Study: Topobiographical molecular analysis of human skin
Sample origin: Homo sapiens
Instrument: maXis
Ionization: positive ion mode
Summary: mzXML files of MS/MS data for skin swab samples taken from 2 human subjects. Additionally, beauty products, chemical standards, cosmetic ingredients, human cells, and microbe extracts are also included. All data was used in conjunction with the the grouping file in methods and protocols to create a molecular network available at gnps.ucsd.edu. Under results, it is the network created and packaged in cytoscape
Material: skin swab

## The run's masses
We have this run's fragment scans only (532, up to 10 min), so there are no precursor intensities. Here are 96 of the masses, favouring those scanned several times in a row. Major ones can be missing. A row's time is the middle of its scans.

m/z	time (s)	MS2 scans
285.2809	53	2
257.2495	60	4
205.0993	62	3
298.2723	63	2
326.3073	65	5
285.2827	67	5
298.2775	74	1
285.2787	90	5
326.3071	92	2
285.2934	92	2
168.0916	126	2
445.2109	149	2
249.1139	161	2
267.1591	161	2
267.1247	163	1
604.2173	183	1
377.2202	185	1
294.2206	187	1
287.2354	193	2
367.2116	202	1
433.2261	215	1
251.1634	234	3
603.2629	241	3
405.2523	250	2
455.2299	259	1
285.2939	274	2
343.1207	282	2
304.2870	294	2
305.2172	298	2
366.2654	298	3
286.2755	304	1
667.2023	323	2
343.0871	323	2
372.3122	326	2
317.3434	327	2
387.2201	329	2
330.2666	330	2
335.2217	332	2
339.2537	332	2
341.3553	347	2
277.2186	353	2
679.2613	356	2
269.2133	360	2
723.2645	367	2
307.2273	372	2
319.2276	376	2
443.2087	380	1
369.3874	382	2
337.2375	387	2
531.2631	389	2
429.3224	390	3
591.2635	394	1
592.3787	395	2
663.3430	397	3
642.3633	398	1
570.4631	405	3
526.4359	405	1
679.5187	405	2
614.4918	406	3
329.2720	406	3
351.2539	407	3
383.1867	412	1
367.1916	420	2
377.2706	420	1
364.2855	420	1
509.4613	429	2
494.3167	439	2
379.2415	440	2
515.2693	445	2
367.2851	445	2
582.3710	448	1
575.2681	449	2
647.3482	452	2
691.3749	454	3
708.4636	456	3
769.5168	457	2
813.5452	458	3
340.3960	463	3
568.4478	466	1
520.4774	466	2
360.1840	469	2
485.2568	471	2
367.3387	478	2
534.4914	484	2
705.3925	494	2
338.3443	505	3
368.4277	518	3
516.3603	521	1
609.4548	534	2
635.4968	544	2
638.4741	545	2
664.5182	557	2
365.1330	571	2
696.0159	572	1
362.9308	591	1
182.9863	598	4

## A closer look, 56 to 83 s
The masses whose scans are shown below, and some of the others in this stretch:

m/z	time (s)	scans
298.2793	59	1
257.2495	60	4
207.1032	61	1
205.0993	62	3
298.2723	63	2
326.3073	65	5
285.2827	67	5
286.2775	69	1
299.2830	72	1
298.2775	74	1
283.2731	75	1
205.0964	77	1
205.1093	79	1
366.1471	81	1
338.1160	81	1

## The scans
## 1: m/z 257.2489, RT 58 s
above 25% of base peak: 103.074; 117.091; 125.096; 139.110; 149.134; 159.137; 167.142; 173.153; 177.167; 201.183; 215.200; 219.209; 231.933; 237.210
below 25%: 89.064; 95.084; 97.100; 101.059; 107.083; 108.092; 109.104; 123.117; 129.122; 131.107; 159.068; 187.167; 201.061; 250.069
Best ion formula, uncertain: C16H33O2+.
Annotated peaks: 95.084: C7H11+; 97.100: C7H13+; 101.059: C5H9O2+; 103.074: C5H11O2+; 117.091: C6H13O2+; 123.117: C9H15+; 125.096: C8H13O+; 131.107: C7H15O2+; 139.110: C9H15O+; 159.137: C9H19O2+; 173.153: C10H21O2+; 187.167: C11H23O2+; 201.183: C12H25O2+; 215.200: C13H27O2+
Candidates for C16H32O2 [M+H]+, with the chance of each: Methyl pentadecanoate, CCCCCCCCCCCCCCC(=O)OC, p=6%; other, p=94%

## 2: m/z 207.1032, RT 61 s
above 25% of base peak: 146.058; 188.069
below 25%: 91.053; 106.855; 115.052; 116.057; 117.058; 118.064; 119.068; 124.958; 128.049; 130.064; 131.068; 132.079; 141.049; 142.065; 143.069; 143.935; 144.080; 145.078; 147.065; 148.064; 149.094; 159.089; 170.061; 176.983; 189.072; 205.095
[M+H]+ of C11H12N2O2; best candidate, uncertain: Tryptophan, NC(Cc1c[nH]c2ccccc12)C(=O)O. The selected precursor is its M+2 isotope peak.

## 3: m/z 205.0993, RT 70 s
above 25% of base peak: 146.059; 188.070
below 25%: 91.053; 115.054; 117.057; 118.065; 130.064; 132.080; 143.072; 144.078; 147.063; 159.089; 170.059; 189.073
[M+H]+ of C11H12N2O2, probably Tryptophan, NC(Cc1c[nH]c2ccccc12)C(=O)O. Class: Indoles and derivatives.
Annotated peaks: 115.054: C9H7+; 118.065: C8H8N+ (piece *c1c[nH]c2ccccc12); 146.059: C9H8NO+; 159.089: C10H11N2+ tryptophan immonium; 188.070: C11H10NO2+
Candidates for C11H12N2O2 [M+H]+, with the chance of each: Tryptophan, NC(Cc1c[nH]c2ccccc12)C(=O)O, p=83%; other, p=17%

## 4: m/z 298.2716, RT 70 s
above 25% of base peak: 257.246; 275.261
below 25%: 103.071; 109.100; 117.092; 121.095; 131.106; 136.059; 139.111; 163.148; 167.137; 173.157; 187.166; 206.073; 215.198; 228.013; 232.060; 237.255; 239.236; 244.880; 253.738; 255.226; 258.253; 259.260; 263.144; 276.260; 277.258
Best ion formula, uncertain: C18H36NO2+.
Annotated peaks: 109.100: C8H13+; 117.092: C6H13O2+; 131.106: C7H15O2+; 139.111: C9H15O+; 163.148: C12H19+; 187.166: C11H23O2+; 215.198: C13H27O2+; 237.255: C17H33+; 239.236: C16H31O+; 257.246: C16H33O2+; 259.260: C16H35O2+

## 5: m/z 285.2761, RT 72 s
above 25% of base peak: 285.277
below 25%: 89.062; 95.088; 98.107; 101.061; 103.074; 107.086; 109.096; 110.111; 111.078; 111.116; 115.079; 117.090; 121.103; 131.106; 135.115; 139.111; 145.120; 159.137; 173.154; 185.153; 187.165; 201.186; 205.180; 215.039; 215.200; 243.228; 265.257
Best ion formula, uncertain: C18H37O2+. A better scan would help confirm this.
Annotated peaks: 103.074: C5H11O2+; 107.086: C8H11+; 111.116: C8H15+; 117.090: C6H13O2+; 131.106: C7H15O2+; 135.115: C10H15+; 139.111: C9H15O+; 145.120: C8H17O2+; 159.137: C9H19O2+; 173.154: C10H21O2+; 185.153: C11H21O2+; 201.186: C12H25O2+; 215.200: C13H27O2+; 243.228: C15H31O2+; 285.277: C18H37O2+ (precursor)

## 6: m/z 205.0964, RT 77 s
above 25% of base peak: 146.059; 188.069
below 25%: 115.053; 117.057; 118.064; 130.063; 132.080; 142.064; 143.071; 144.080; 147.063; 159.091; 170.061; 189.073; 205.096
[M+H]+ of C11H12N2O2, probably Tryptophan, NC(Cc1c[nH]c2ccccc12)C(=O)O. Class: Indoles and derivatives.
Annotated peaks: 115.053: C9H7+; 118.064: C8H8N+ (piece *c1c[nH]c2ccccc12); 130.063: C9H8N+ indolylmethyl (quinolinium); 132.080: C9H10N+ (piece *Cc1c[nH]c2ccccc12); 144.080: C10H10N+; 146.059: C9H8NO+; 159.091: C10H11N2+ tryptophan immonium; 188.069: C11H10NO2+; 205.096: C11H13N2O2+ (precursor)
Candidates for C11H12N2O2 [M+H]+, with the chance of each: Tryptophan, NC(Cc1c[nH]c2ccccc12)C(=O)O, p=83%; other, p=17%

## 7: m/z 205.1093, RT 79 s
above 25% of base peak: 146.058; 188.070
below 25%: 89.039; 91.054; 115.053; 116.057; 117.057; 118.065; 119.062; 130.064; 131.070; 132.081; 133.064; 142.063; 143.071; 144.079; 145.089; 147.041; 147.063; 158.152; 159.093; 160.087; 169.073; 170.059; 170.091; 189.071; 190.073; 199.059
Likely calcium adduct ion: CaC6H19N3O2+.

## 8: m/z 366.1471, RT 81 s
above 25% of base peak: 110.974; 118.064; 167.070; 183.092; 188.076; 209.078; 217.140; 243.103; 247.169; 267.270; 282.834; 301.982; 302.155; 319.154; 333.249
Best ion formula, uncertain: C20H20N3O4+. A better scan would help confirm this.

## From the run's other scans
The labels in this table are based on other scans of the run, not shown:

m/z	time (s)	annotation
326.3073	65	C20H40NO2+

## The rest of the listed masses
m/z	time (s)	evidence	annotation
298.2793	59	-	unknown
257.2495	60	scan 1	tentatively C16H33O2+
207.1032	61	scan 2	perhaps an isotope peak of C11H13N2O2+
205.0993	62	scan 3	likely Tryptophan, C11H12N2O2 [M+H]+
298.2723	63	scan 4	tentatively C18H36NO2+
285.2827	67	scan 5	tentatively C18H37O2+
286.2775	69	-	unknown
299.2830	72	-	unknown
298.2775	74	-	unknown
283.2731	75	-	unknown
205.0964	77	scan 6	likely Tryptophan, C11H12N2O2 [M+H]+
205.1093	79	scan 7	probably a calcium adduct ion
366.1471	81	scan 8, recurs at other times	tentatively C20H20N3O4+ (perhaps background, or a peak's tail)
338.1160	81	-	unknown